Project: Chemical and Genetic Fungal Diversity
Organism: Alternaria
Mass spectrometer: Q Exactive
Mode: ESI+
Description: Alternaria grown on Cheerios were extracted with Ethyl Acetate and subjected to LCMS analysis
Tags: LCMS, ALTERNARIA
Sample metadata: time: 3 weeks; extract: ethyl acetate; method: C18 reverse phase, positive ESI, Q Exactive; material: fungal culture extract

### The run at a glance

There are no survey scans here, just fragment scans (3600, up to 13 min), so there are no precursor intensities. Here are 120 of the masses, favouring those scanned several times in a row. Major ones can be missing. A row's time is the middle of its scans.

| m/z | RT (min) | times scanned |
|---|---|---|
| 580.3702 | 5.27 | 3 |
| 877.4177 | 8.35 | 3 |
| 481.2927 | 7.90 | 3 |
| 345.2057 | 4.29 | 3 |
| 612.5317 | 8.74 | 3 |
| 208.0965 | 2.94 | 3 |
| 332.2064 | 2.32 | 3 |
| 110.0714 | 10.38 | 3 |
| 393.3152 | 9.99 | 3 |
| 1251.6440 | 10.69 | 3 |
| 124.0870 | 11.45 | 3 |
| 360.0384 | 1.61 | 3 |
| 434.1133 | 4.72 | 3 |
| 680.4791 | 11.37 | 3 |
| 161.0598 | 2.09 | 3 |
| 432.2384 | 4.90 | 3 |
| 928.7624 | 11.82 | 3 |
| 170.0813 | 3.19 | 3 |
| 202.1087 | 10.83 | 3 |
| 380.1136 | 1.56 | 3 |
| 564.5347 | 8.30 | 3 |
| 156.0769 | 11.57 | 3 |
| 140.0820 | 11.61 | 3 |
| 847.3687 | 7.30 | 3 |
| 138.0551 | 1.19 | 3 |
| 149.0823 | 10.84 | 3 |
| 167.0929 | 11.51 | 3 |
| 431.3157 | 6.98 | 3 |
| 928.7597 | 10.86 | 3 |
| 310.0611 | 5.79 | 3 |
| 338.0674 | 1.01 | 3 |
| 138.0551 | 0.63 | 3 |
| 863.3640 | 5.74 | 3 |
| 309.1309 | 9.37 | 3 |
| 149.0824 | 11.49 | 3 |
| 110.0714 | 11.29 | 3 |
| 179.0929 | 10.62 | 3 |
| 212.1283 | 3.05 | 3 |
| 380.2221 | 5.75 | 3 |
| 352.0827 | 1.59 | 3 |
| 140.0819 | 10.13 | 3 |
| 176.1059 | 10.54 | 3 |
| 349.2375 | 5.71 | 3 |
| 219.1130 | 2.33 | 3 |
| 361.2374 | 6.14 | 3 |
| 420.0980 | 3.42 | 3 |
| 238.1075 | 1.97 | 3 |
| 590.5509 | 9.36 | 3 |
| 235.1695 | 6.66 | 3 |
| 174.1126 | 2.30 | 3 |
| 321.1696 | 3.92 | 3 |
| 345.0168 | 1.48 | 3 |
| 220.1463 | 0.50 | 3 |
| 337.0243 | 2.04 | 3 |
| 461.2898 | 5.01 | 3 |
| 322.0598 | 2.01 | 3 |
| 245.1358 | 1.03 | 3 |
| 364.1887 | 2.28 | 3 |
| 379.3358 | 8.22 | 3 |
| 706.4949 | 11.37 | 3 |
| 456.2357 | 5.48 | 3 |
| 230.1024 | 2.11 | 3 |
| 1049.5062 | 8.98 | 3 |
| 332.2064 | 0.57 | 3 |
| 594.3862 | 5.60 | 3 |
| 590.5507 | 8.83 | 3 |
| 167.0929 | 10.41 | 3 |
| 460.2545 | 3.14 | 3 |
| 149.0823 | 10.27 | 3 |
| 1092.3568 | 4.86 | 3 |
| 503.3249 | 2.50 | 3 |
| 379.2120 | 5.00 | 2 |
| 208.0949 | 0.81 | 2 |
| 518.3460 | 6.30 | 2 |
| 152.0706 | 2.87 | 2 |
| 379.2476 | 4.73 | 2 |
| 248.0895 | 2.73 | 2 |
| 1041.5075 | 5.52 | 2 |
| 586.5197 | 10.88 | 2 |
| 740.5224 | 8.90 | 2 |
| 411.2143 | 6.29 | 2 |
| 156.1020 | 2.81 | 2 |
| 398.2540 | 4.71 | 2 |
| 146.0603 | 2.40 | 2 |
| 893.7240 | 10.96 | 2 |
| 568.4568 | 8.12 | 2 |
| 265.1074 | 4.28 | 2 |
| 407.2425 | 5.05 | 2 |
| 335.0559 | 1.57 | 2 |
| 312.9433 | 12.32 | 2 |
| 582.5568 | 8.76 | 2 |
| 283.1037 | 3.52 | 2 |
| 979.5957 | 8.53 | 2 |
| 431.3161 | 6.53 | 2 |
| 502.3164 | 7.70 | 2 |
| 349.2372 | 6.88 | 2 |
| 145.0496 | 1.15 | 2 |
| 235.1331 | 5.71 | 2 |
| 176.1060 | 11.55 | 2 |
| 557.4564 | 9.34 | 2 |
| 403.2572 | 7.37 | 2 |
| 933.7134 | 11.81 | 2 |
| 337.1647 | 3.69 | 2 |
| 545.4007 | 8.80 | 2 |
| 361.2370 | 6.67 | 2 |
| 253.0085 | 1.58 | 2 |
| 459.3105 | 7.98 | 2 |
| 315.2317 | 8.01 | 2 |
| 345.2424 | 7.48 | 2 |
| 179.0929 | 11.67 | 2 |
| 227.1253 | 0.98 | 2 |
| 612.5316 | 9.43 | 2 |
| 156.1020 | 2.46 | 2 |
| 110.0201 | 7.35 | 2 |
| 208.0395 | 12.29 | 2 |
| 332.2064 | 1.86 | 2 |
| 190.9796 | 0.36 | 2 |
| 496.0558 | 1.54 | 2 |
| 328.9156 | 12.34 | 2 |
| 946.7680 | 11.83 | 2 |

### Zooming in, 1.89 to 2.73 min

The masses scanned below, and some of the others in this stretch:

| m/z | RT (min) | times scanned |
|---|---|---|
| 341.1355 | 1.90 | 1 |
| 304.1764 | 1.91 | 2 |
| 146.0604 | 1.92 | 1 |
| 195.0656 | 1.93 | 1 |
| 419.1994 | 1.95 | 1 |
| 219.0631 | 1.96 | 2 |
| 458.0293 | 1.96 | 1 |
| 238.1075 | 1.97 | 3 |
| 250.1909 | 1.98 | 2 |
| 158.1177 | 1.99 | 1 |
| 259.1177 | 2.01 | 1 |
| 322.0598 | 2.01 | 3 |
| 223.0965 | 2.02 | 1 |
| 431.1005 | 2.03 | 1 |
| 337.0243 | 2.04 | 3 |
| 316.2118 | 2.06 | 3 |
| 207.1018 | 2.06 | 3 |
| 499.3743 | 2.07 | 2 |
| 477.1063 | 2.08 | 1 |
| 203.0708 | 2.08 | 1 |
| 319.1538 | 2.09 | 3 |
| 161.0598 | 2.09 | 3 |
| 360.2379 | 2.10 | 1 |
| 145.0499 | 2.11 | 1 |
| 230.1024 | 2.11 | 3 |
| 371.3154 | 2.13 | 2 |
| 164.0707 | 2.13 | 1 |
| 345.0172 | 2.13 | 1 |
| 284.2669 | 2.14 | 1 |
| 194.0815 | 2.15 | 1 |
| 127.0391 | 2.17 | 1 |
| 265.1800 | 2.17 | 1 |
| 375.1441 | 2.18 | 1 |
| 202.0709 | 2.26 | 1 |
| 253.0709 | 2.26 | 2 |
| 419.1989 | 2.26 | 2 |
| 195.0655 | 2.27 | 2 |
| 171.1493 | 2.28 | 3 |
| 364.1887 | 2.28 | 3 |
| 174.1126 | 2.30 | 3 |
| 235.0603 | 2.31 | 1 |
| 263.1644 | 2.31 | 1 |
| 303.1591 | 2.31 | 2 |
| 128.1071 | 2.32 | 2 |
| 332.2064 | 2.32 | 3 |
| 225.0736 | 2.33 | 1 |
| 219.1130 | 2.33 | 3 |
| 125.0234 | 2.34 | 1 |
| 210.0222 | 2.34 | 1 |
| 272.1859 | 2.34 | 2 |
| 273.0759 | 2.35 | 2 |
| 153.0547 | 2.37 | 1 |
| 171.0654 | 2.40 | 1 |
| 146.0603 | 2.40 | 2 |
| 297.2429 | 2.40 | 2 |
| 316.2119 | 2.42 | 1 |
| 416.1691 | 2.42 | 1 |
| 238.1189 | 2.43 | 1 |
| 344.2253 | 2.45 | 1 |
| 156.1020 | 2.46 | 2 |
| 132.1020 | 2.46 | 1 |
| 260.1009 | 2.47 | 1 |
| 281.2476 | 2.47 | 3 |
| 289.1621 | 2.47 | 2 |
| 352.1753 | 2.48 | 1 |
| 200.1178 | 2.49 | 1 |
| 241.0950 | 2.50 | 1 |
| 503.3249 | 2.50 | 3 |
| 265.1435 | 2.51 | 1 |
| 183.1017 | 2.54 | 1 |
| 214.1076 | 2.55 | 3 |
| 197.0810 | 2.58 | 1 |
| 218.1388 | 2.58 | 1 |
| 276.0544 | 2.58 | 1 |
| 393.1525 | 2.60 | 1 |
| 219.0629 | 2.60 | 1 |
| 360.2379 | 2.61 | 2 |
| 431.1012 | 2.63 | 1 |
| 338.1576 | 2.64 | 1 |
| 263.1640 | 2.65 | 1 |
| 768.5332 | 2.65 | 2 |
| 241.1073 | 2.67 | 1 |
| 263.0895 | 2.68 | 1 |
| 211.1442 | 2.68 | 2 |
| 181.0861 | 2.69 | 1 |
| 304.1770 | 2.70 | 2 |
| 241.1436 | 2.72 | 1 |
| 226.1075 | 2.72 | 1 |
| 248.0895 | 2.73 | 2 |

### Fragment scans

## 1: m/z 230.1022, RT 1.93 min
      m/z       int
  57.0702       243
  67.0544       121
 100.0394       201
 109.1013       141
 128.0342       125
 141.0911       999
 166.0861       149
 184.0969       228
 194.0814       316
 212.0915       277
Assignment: C10H16NO5+; most likely C10H15NO5 as [M+H]+. No structure assigned. Estimated probability 0.81.
Peak formulas, by exact mass: 57.0702 C4H9+; 67.0544 C5H7+; 100.0394 C4H6NO2+; 109.1013 C8H13+; 128.0342 C5H6NO3+; 141.0911 C8H13O2+ loss of C2H3NO3; 166.0861 C9H12NO2+ loss of CH2O2 + H2O; 184.0969 C9H14NO3+ loss of CH2O2; 194.0814 C10H12NO3+ loss of 2 H2O; 212.0915 C10H14NO4+ loss of H2O

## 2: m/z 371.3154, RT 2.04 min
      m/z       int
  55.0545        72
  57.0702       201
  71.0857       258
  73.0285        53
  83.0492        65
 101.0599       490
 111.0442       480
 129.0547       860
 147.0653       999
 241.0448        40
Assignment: [M+H]+ of Di(2-ethylhexyl) adipate (C22H42O4); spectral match. CCCCC(CC)COC(=O)CCCCC(=O)OCC(CC)CCCC.
Peak formulas, by exact mass: 55.0545 C4H7+; 57.0702 C4H9+ (piece *CCCC); 71.0857 C5H11+; 83.0492 C5H7O+; 101.0599 C5H9O2+; 111.0442 C6H7O2+; 129.0547 C6H9O3+; 147.0653 C6H11O4+

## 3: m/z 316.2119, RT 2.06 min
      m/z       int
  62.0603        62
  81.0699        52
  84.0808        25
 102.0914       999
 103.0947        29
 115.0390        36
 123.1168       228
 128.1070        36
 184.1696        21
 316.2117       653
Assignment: C16H30NO5+; most likely C16H29NO5 as [M+H]+. No structure assigned. Estimated probability 0.92.
Chance of each structure for C16H29NO5 [M+H]+: 11% COC(=O)CCC(=O)OCCN1C(C)(C)CC(O)CC1(C)C; 3% CC1(C)CC(OC(=O)CCCC(=O)O)CC(C)(C)N1CCO (in silico); 3% COC(=O)CCC(=O)OC1CC(C)(C)N(CCO)C(C)(C)C1 (in silico); 83% not listed
Peak formulas, by exact mass: 62.0603 C2H8NO+; 81.0699 C6H9+; 102.0914 C5H12NO+; 123.1168 C9H15+; 316.2117 C16H30NO5+ (precursor)

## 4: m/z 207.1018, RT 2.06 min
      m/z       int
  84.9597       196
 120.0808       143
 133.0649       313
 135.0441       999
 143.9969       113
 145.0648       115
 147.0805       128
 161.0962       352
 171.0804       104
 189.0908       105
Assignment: Level 4: C12H15O3+.
Peak formulas, by exact mass: 133.0649 C9H9O+ loss of C3H6O2; 135.0441 C8H7O2+ loss of C4H8O; 145.0648 C10H9O+ loss of C2H6O2; 147.0805 C10H11O+ loss of C2H4O2; 161.0962 C11H13O+ loss of CH2O2; 171.0804 C12H11O+ loss of 2 H2O; 189.0908 C12H13O2+ loss of H2O

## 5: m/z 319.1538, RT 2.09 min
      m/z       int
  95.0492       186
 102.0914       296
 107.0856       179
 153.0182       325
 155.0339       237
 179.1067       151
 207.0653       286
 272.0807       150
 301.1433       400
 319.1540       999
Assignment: C18H23O5+; most likely C18H22O5 as [M+H]+. No structure assigned. Estimated probability 0.92.
Peak formulas, by exact mass: 95.0492 C6H7O+; 107.0856 C8H11+; 153.0182 C7H5O4+; 155.0339 C7H7O4+; 179.1067 C11H15O2+; 207.0653 C11H11O4+; 301.1433 C18H21O4+ loss of H2O; 319.1540 C18H23O5+ (precursor)

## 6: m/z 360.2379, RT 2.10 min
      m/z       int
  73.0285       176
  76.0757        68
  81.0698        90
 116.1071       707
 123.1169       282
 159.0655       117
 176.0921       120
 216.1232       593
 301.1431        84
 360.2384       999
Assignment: C18H34NO6+; most likely C18H33NO6 as [M+H]+. No structure assigned. Estimated probability 0.91.
Peak formulas, by exact mass: 73.0285 C3H5O2+; 76.0757 C3H10NO+; 81.0698 C6H9+; 116.1071 C6H14NO+; 123.1169 C9H15+; 159.0655 C7H11O4+; 176.0921 C7H14NO4+; 216.1232 C10H18NO4+; 360.2384 C18H34NO6+ (precursor)

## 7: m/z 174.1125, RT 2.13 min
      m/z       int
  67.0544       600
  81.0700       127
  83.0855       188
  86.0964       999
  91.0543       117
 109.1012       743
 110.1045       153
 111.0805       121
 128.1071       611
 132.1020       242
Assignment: Ion formula C8H16NO3+; adduct and structure open. Estimated probability 0.99.
Peak formulas, by exact mass: 67.0544 C5H7+; 81.0700 C6H9+ loss of C2H7NO3; 83.0855 C6H11+ loss of C2H5NO3; 86.0964 C5H12N+ loss of C3H4O3; 91.0543 C7H7+; 111.0805 C7H11O+ loss of CH5NO2; 128.1071 C7H14NO+ loss of CH2O2; 132.1020 C6H14NO2+ loss of C2H2O

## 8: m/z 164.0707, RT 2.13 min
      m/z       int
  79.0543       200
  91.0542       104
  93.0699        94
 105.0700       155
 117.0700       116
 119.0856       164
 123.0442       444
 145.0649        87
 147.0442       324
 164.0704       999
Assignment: Ion formula probably C9H10NO2+. Estimated probability 0.78.
Peak formulas, by exact mass: 79.0543 C6H7+ loss of C3H3NO2; 91.0542 C7H7+ loss of C2H3NO2; 93.0699 C7H9+ loss of C2HNO2; 105.0700 C8H9+ loss of CHNO2; 123.0442 C7H7O2+ loss of C2H3N; 147.0442 C9H7O2+ loss of NH3; 164.0704 C9H10NO2+ (precursor)

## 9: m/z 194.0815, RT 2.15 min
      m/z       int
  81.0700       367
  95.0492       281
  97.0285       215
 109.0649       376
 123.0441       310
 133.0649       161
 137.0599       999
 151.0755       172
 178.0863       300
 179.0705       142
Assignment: Ion formula C10H12NO3+; adduct and structure open. Estimated probability 0.96.
Peak formulas, by exact mass: 81.0700 C6H9+; 95.0492 C6H7O+ loss of C4H5NO2; 97.0285 C5H5O2+ loss of C5H7NO; 109.0649 C7H9O+ loss of C3H3NO2; 123.0441 C7H7O2+ loss of C3H5NO; 133.0649 C9H9O+ loss of CH3NO2; 137.0599 C8H9O2+ loss of C2H3NO; 151.0755 C9H11O2+ loss of HNCO

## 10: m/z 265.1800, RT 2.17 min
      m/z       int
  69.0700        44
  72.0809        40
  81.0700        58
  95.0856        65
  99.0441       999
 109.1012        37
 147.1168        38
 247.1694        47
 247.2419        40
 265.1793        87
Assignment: Ion formula probably C16H25O3+. Estimated probability 0.78.
Peak formulas, by exact mass: 69.0700 C5H9+; 81.0700 C6H9+; 95.0856 C7H11+; 99.0441 C5H7O2+; 247.1694 C16H23O2+ loss of H2O; 265.1793 C16H25O3+ (precursor)

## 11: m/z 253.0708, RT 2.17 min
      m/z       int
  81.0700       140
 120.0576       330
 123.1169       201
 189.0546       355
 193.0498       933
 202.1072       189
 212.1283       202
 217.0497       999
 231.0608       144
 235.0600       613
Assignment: C12H13O6+; most likely C12H12O6 as [M+H]+. No structure assigned. Estimated probability 0.96.
Chance of each structure for C12H12O6 [M+H]+: 12% CC1(O)CC(=O)c2c(CC(=O)O)cc(O)cc2O1 (in silico); 88% not listed
Peak formulas, by exact mass: 81.0700 C6H9+; 120.0576 C8H8O+•; 189.0546 C11H9O3+ loss of CH2O2 + H2O; 193.0498 C10H9O4+ loss of C2H4O2; 217.0497 C12H9O4+ loss of 2 H2O; 235.0600 C12H11O5+ loss of H2O

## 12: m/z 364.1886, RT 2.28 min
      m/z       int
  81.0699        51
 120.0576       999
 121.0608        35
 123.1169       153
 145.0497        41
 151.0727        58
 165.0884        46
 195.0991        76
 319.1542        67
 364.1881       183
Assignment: C17H31ClNO5+; most likely C17H30ClNO5 as [M+H]+. No structure assigned. Estimated probability 0.79.
Chance of each structure for C17H30ClNO5 [M+H]+: 18% CC1(C)CC(OC(=O)CCC(=O)OCCO)CC(C)(C)N1CCCl (in silico); 82% not listed
Peak formulas, by exact mass: 81.0699 C6H9+; 120.0576 C5H11ClN+; 123.1169 C9H15+; 145.0497 C6H9O4+; 364.1881 C17H31ClNO5+ (precursor)

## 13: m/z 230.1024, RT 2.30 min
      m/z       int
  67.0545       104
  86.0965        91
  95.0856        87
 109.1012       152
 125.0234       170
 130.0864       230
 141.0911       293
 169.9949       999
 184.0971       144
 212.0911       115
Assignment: Ion formula probably C10H16NO5+. Estimated probability 0.81.
Peak formulas, by exact mass: 67.0545 C5H7+; 86.0965 C5H12N+; 95.0856 C7H11+; 109.1012 C8H13+; 125.0234 C6H5O3+; 130.0864 C6H12NO2+; 141.0911 C8H13O2+ loss of C2H3NO3; 184.0971 C9H14NO3+ loss of CH2O2; 212.0911 C10H14NO4+ loss of H2O

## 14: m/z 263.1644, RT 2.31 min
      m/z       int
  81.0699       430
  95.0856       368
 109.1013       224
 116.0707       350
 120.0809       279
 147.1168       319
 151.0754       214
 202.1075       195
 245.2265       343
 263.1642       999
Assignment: Fragments with one fitting formula: 147.1168 C11H15+, 109.1013 C8H13+, 95.0856 C7H11+, 81.0699 C6H9+.

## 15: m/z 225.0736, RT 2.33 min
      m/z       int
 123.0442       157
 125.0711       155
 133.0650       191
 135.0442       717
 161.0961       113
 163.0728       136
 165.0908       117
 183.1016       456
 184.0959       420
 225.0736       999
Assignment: Ion formula probably C9H14NaO5+. A better scan would help confirm this.

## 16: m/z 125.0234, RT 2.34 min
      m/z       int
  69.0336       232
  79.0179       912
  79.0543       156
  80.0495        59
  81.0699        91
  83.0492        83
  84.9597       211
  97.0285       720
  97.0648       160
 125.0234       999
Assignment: C6H5O3+; most likely C6H4O3 as [M+H]+. No structure assigned. Estimated probability 0.76.
Chance of each structure for C6H4O3 [M+H]+: 5% 2,5-Furandicarboxaldehyde, O=Cc1ccc(C=O)o1; 4% 6-oxopyran-3-carbaldehyde, O=Cc1ccc(=O)oc1; 4% 2-(5-oxofuran-2-ylidene)acetaldehyde, O=CC=C1C=CC(=O)O1; 3% 7,8-dioxabicyclo[4.2.0]octa-1,3,5-trien-2-ol, Oc1cccc2ooc12; 84% not listed
Peak formulas, by exact mass: 69.0336 C4H5O+ loss of C2O2; 79.0179 C5H3O+ loss of CH2O2; 97.0285 C5H5O2+ loss of CO; 125.0234 C6H5O3+ (precursor)

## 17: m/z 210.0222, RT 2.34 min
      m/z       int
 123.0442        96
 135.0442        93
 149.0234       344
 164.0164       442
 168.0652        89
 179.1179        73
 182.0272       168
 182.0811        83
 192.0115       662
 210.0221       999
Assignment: C9H8NO3S+; most likely C9H7NO3S as [M+H]+. No structure assigned. Estimated probability 0.78.
Peak formulas, by exact mass: 123.0442 C7H7O2+ loss of C2HNOS; 135.0442 C8H7O2+ loss of CHNOS; 149.0234 C8H5O3+ loss of CH3NS; 164.0164 C8H6NOS+ loss of CH2O2; 182.0272 C8H8NO2S+ loss of CO; 192.0115 C9H6NO2S+ loss of H2O; 210.0221 C9H8NO3S+ (precursor)

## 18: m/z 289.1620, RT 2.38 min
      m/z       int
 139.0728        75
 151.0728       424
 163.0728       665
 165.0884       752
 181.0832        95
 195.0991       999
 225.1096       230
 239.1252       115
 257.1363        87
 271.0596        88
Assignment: Tentatively COCNc1nc(NCOC)nc(N(CO)COC)n1 or a related isomer (C10H20N6O4, [M+H]+). Estimated probability 0.50. Likely class: Organooxygen compounds.
Chance of each structure for C10H20N6O4 [M+H]+: 33% COCNc1nc(NCOC)nc(N(CO)COC)n1; 23% COCN(CO)c1nc(N)nc(N(COC)COC)n1; 44% not listed
Peak formulas, by exact mass: 195.0991 C7H11N6O+; 225.1096 C8H13N6O2+; 239.1252 C9H15N6O2+; 257.1363 C9H17N6O3+ loss of CH4O

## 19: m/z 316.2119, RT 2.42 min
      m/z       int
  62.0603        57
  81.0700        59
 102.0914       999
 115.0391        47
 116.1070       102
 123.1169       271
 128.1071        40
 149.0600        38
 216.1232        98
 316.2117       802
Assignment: Tentatively COC(=O)CCC(=O)OCCN1C(C)(C)CC(O)CC1(C)C or a related isomer (C16H29NO5, [M+H]+). Estimated probability 0.52. Likely class: Fatty Acyls.
Chance of each structure for C16H29NO5 [M+H]+: 21% COC(=O)CCC(=O)OCCN1C(C)(C)CC(O)CC1(C)C; 6% C=C(CC(=O)OC)OOCCN1C(C)(C)CC(O)CC1(C)C; 5% COC(=O)CCC(=O)OCCN1C(C)(C)CCC(O)C1(C)C; 3% COC(=O)CCC(=O)OC1CC(C)(C)N(CCO)C(C)(C)C1 (in silico); 65% not listed
Peak formulas, by exact mass: 62.0603 C2H8NO+; 81.0700 C6H9+; 102.0914 C5H12NO+; 115.0391 C5H7O3+; 116.1070 C6H14NO+; 123.1169 C9H15+; 128.1071 C7H14NO+; 216.1232 C10H18NO4+; 316.2117 C16H30NO5+ (precursor)

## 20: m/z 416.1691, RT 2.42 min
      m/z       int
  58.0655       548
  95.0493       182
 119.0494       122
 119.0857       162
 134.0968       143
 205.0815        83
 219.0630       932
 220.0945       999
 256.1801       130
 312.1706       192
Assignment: Fragments with one fitting formula: 134.0968 C9H12N+, 119.0857 C9H11+, 95.0493 C6H7O+, 58.0655 C3H8N+.

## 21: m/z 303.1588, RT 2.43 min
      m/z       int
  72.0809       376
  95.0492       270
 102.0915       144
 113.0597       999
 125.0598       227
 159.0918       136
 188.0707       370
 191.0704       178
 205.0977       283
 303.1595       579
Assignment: C18H23O4+; most likely C18H22O4 as [M+H]+. No structure assigned. A better scan would help confirm this. Estimated probability 0.81.
Chance of each structure for C18H22O4 [M+H]+: 14% Solanapyrone A, COc1cc(C2C(C)C=CC3CCCCC32)oc(=O)c1C=O; 9% prosolanapyrone III, CC=CC=CCCCCC=Cc1cc(OC)c(C=O)c(=O)o1; 3% C=C1CCC(=C(C)C)CC1CC1=C(O)C(=O)C(OC)=CC1=O; 74% not listed
Peak formulas, by exact mass: 95.0492 C6H7O+; 113.0597 C6H9O2+; 125.0598 C7H9O2+; 191.0704 C11H11O3+; 303.1595 C18H23O4+ (precursor)

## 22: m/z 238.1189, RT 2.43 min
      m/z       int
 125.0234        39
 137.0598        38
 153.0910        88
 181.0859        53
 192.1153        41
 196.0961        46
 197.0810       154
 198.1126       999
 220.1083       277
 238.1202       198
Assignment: Ion formula probably C11H16N3O3+. A better scan would help confirm this. Estimated probability 0.74.
Peak formulas, by exact mass: 153.0910 C9H13O2+ loss of C2H3N3O; 181.0859 C10H13O3+ loss of CH3N3; 196.0961 C10H14NO3+ loss of CH2N2; 198.1126 C10H16NO3+ loss of CN2; 220.1083 C11H14N3O2+ loss of H2O; 238.1202 C11H16N3O3+ (precursor)

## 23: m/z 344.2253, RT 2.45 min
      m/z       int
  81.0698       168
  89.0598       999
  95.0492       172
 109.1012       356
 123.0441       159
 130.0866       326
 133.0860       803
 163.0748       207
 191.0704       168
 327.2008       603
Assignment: Fragments with one fitting formula: 133.0860 C6H13O3+, 130.0866 C6H12NO2+, 123.0441 C7H7O2+, 109.1012 C8H13+, 95.0492 C6H7O+, 89.0598 C4H9O2+, 81.0698 C6H9+.

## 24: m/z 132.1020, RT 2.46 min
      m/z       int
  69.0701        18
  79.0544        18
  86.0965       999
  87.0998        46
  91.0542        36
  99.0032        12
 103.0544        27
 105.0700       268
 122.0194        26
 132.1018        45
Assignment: C6H14NO2+; most likely C6H13NO2 as [M+H]+. No structure assigned. Estimated probability 1.00. Likely class: Carboxylic acids and derivatives.
Chance of each structure for C6H13NO2 [M+H]+: 15% Leucine, CC(C)CC(N)C(=O)O; 4% Isoleucine, CCC(C)C(N)C(=O)O; 4% Norleucine, CCCCC(N)C(=O)O; 77% not listed
Peak formulas, by exact mass: 86.0965 C5H12N+ loss of CH2O2; 132.1018 C6H14NO2+ (precursor)

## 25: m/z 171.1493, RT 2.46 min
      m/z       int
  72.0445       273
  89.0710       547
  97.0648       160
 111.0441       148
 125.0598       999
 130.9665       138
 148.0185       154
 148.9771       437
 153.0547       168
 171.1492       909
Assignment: Ion formula C9H19N2O+; adduct and structure open. A better scan would help confirm this.

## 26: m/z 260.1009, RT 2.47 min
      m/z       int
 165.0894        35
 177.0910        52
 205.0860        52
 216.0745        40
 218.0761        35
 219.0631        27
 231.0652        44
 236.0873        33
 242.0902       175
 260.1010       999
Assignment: Neutral losses: H2O to 242.0902.

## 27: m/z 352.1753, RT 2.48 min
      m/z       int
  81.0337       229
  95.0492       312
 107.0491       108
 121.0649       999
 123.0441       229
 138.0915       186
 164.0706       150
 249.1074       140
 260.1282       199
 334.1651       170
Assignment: C18H26NO6+; most likely C18H25NO6 as [M+H]+. No structure assigned. Estimated probability 0.91. Likely class: Phenols.
Chance of each structure for C18H25NO6 [M+H]+: 21% CC(O)C(O)C(O)C(O)C=CC=CC(=O)NCCc1ccc(O)cc1 (in silico); 79% not listed
Peak formulas, by exact mass: 81.0337 C5H5O+; 95.0492 C6H7O+; 107.0491 C7H7O+; 121.0649 C8H9O+; 123.0441 C7H7O2+; 138.0915 C8H12NO+; 164.0706 C9H10NO2+; 260.1282 C15H18NO3+ loss of C3H8O3; 334.1651 C18H24NO5+ loss of H2O

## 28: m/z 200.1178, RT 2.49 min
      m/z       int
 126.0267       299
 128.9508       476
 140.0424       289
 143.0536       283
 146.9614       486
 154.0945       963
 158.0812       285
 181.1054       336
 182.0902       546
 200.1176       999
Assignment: No annotation.

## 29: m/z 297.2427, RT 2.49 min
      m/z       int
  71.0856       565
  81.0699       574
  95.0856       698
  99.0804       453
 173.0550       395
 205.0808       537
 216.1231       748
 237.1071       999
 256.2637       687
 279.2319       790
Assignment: Neutral losses: H2O to 279.2319. Fragments with one fitting formula: 99.0804 C6H11O+, 95.0856 C7H11+, 81.0699 C6H9+, 71.0856 C5H11+.

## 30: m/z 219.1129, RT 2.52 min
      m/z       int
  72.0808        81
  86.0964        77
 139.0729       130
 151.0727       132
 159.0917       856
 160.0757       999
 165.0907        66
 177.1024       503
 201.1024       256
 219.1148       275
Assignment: C12H15N2O2+; most likely C12H14N2O2 as [M+H]+. No structure assigned. Estimated probability 0.84. Likely class: Indoles and derivatives.
Peak formulas, by exact mass: 72.0808 C4H10N+; 159.0917 C10H11N2+ loss of C2H4O2; 160.0757 C10H10NO+ loss of C2H5NO; 165.0907 C10H13O2+ loss of C2H2N2; 177.1024 C10H13N2O+ loss of C2H2O; 201.1024 C12H13N2O+ loss of H2O; 219.1148 C12H15N2O2+ (precursor)

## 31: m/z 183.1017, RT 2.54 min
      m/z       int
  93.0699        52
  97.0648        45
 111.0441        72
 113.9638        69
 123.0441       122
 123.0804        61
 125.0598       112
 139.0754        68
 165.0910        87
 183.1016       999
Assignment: Ion formula C10H15O3+; adduct and structure open. Estimated probability 1.00.
Peak formulas, by exact mass: 93.0699 C7H9+ loss of C3H6O3; 97.0648 C6H9O+ loss of C4H6O2; 111.0441 C6H7O2+ loss of C4H8O; 123.0441 C7H7O2+ loss of C3H8O; 123.0804 C8H11O+ loss of C2H4O2; 125.0598 C7H9O2+ loss of C3H6O; 139.0754 C8H11O2+ loss of C2H4O; 165.0910 C10H13O2+ loss of H2O; 183.1016 C10H15O3+ (precursor)

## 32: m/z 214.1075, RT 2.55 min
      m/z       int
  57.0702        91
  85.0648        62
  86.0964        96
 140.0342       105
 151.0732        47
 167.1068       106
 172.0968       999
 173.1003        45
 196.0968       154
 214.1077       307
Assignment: Ion formula C10H16NO4+; adduct and structure open. Estimated probability 1.00.
Peak formulas, by exact mass: 57.0702 C4H9+; 85.0648 C5H9O+; 86.0964 C5H12N+; 140.0342 C6H6NO3+ loss of C4H10O; 172.0968 C8H14NO3+ loss of C2H2O; 196.0968 C10H14NO3+ loss of H2O; 214.1077 C10H16NO4+ (precursor)

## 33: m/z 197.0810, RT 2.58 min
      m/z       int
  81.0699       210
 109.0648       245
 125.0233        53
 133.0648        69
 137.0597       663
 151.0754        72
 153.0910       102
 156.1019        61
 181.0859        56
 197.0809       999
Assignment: Level 3: related to the [M+H]+ ion of Terrein, CCCC1CC(=O)C(=O)C1=O, with +C2H2O (+42.0106 Da). That gives C10H12O4 ([M+H]+). The scaffold is a hypothesis.
Peak formulas, by exact mass: 81.0699 C6H9+; 109.0648 C7H9O+ loss of C3H4O3; 133.0648 C9H9O+ loss of CH2O2 + H2O; 137.0597 C8H9O2+ loss of C2H4O2; 151.0754 C9H11O2+ loss of CH2O2; 197.0809 C10H13O4+ (precursor)

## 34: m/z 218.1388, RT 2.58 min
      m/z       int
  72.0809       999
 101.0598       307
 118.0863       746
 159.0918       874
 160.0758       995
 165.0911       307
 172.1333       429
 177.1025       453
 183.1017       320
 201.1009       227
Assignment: Ion formula C10H20NO4+; adduct and structure open. Estimated probability 1.00. Likely class: Carboxylic acids and derivatives.
Peak formulas, by exact mass: 72.0809 C4H10N+; 101.0598 C5H9O2+; 118.0863 C5H12NO2+; 165.0911 C10H13O2+ loss of 2 H2O + NH3; 172.1333 C9H18NO2+ loss of CH2O2; 183.1017 C10H15O3+ loss of H2O + NH3

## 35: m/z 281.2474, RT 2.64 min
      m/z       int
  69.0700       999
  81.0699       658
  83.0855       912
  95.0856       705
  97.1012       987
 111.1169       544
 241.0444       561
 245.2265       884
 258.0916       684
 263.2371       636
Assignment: Tentative: FA 18:2 (C18H32O2, [M+H]+). Belongs to fatty acid.
Peak formulas, by exact mass: 69.0700 C5H9+; 81.0699 C6H9+; 83.0855 C6H11+; 95.0856 C7H11+; 97.1012 C7H13+; 111.1169 C8H15+; 245.2265 C18H29+ loss of 2 H2O; 263.2371 C18H31O+ loss of H2O

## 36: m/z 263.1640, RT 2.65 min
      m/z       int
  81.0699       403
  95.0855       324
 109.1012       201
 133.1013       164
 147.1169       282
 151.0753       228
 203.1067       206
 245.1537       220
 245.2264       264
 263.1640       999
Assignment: Ion formula C16H23O3+; adduct and structure open. Estimated probability 1.00.
Chance of each structure for C16H24O4 [M+H-H2O]+: 28% CC1CCCC=CC2CC(O)CC2C(O)C=CC(=O)O1; 72% not listed
Peak formulas, by exact mass: 81.0699 C6H9+; 95.0855 C7H11+; 109.1012 C8H13+; 133.1013 C10H13+; 147.1169 C11H15+; 151.0753 C9H11O2+; 203.1067 C13H15O2+ loss of C3H8O; 245.1537 C16H21O2+ loss of H2O; 263.1640 C16H23O3+ (precursor)

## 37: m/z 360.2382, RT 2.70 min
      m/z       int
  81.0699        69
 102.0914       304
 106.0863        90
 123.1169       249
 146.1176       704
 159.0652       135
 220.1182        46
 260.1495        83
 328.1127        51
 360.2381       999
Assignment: C18H34NO6+; most likely C18H33NO6 as [M+H]+. No structure assigned. Estimated probability 0.97.
Chance of each structure for C18H33NO6 [M+H]+: 4% COC(=O)CCC(=O)OC1CC(C)(C)N(OCC(C)(C)O)C(C)(C)C1; 3% CC(C)(O)CON1C(C)(C)CC(OC(=O)CCCC(=O)O)CC1(C)C; 3% CC1(C)CC(O)CC(C)(C)N1CCOCCOC(=O)CCCC(=O)O (in silico); 90% not listed
Peak formulas, by exact mass: 81.0699 C6H9+; 102.0914 C5H12NO+; 106.0863 C4H12NO2+; 123.1169 C9H15+; 146.1176 C7H16NO2+; 159.0652 C7H11O4+; 220.1182 C9H18NO5+; 260.1495 C12H22NO5+; 360.2381 C18H34NO6+ (precursor)

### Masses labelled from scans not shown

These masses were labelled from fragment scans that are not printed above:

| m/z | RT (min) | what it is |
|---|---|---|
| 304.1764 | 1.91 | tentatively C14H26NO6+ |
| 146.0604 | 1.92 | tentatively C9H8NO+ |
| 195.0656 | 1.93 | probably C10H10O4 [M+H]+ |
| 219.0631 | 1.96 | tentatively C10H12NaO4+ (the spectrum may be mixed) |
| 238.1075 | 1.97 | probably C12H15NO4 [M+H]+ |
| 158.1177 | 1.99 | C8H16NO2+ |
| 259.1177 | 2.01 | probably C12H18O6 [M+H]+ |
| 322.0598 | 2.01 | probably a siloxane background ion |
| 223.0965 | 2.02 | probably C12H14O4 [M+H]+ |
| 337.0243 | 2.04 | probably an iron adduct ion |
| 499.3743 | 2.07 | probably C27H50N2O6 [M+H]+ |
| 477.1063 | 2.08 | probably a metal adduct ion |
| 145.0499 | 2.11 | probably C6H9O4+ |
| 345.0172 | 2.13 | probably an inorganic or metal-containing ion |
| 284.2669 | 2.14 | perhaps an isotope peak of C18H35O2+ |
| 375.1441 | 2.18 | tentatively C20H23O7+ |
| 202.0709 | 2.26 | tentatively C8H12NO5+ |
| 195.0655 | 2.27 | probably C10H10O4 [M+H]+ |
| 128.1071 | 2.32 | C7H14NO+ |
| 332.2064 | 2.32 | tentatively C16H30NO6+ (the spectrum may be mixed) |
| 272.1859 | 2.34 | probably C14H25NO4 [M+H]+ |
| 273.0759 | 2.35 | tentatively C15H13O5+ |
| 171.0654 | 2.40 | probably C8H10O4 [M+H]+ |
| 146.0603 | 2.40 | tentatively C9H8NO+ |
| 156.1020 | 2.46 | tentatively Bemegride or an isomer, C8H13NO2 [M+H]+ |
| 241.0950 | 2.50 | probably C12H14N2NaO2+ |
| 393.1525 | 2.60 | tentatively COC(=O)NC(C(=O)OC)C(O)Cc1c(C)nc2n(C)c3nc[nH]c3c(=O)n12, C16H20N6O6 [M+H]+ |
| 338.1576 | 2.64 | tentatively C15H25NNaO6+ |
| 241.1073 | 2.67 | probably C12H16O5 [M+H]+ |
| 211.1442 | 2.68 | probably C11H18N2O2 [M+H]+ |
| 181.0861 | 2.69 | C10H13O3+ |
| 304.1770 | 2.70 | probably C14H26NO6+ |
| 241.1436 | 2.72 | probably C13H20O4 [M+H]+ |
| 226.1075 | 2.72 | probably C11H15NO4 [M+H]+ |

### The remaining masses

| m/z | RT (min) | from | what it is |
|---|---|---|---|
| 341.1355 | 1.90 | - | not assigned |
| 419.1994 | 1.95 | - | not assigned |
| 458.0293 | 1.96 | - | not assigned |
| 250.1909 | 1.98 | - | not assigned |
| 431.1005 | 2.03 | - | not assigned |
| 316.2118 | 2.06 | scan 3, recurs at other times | probably C16H29NO5 [M+H]+ (perhaps background, or a peak's tail) |
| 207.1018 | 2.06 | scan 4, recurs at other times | C12H15O3+ (perhaps background, or a peak's tail) |
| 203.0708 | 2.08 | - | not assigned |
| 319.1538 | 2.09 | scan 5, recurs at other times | probably C18H22O5 [M+H]+ (perhaps background, or a peak's tail) |
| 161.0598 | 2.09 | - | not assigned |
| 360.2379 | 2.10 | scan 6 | probably C18H33NO6 [M+H]+ |
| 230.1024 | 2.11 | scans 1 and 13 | probably C10H15NO5 [M+H]+ |
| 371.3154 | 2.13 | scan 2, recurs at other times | putatively Di(2-ethylhexyl) adipate, C22H42O4 [M+H]+, usually a lab contaminant (perhaps background, or a peak's tail) |
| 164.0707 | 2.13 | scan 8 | tentatively C9H10NO2+ |
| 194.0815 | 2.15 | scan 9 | C10H12NO3+ |
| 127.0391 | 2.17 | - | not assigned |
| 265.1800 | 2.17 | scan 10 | tentatively C16H25O3+ |
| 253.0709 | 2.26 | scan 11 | probably C12H12O6 [M+H]+ |
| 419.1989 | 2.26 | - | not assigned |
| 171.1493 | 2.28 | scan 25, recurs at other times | probably C9H19N2O+ (perhaps background, or a peak's tail) |
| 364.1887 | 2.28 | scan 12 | probably C17H30ClNO5 [M+H]+ |
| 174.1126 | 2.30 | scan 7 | C8H16NO3+ |
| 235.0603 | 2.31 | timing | probably [M+H-H2O]+ of the molecule that gives 253.0709 (C12H12O6) |
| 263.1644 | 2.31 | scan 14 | not assigned |
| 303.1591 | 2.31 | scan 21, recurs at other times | probably C18H22O4 [M+H]+ (perhaps background, or a peak's tail) |
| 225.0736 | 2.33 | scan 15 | tentatively C9H14NaO5+ |
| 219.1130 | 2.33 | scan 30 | probably C12H14N2O2 [M+H]+ |
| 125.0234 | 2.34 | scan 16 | probably C6H4O3 [M+H]+ |
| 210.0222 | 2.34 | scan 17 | probably C9H7NO3S [M+H]+ |
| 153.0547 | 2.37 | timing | probably [M+H-H2O]+ of the molecule that gives 171.0654 (C8H10O4) |
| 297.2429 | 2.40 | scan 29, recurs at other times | not assigned (perhaps background, or a peak's tail) |
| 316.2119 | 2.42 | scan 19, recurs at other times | tentatively COC(=O)CCC(=O)OCCN1C(C)(C)CC(O)CC1(C)C or an isomer, C16H29NO5 [M+H]+, usually a lab contaminant (perhaps background, or a peak's tail) |
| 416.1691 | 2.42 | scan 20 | not assigned |
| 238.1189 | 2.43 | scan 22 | tentatively C11H16N3O3+ |
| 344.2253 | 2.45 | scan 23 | not assigned |
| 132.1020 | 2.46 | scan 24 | probably C6H13NO2 [M+H]+ |
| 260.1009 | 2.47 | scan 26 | not assigned |
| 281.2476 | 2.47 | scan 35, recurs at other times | tentatively FA 18:2 or an isomer, C18H32O2 [M+H]+ (perhaps background, or a peak's tail) |
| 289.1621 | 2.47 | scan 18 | tentatively COCNc1nc(NCOC)nc(N(CO)COC)n1 or an isomer, C10H20N6O4 [M+H]+, usually a lab contaminant |
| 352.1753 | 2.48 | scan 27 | probably C18H25NO6 [M+H]+ |
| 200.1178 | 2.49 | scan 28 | not assigned |
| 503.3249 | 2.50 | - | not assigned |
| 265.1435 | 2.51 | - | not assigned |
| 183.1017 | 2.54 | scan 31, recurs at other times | C10H15O3+ (perhaps background, or a peak's tail) |
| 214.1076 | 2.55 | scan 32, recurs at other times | C10H16NO4+ (perhaps background, or a peak's tail) |
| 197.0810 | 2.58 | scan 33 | probably C10H12O4 [M+H]+ |
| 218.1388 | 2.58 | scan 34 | C10H20NO4+ |
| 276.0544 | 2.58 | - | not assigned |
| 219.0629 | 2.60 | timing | probably [M+Na]+ of the molecule that gives 197.0810 (C10H12O4) |
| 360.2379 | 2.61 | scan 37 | probably C18H33NO6 [M+H]+ |
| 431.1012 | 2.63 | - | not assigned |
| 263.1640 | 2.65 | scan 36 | C16H23O3+ |
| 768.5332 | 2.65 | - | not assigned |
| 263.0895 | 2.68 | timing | probably [M+Na]+ of the molecule that gives 241.1073 (C12H16O5) |
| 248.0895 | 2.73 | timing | probably [M+Na]+ of the molecule that gives 226.1075 (C11H15NO4) |

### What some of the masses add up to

- At 2.26 min, 2 masses probably come from one molecule, C12H12O6: 253.0709 [M+H]+ and 235.0603 [M+H-H2O]+.
- At 2.40 min, 2 masses probably come from one molecule, C8H10O4: 171.0654 [M+H]+ and 153.0547 [M+H-H2O]+.
- At 2.58 min, 2 masses probably come from one molecule, C10H12O4: 197.0810 [M+H]+ and 219.0629 [M+Na]+.
- At 2.67 min, 2 masses probably come from one molecule, C12H16O5: 241.1073 [M+H]+ and 263.0895 [M+Na]+.
- At 2.72 min, 2 masses probably come from one molecule, C11H15NO4: 226.1075 [M+H]+ and 248.0895 [M+Na]+.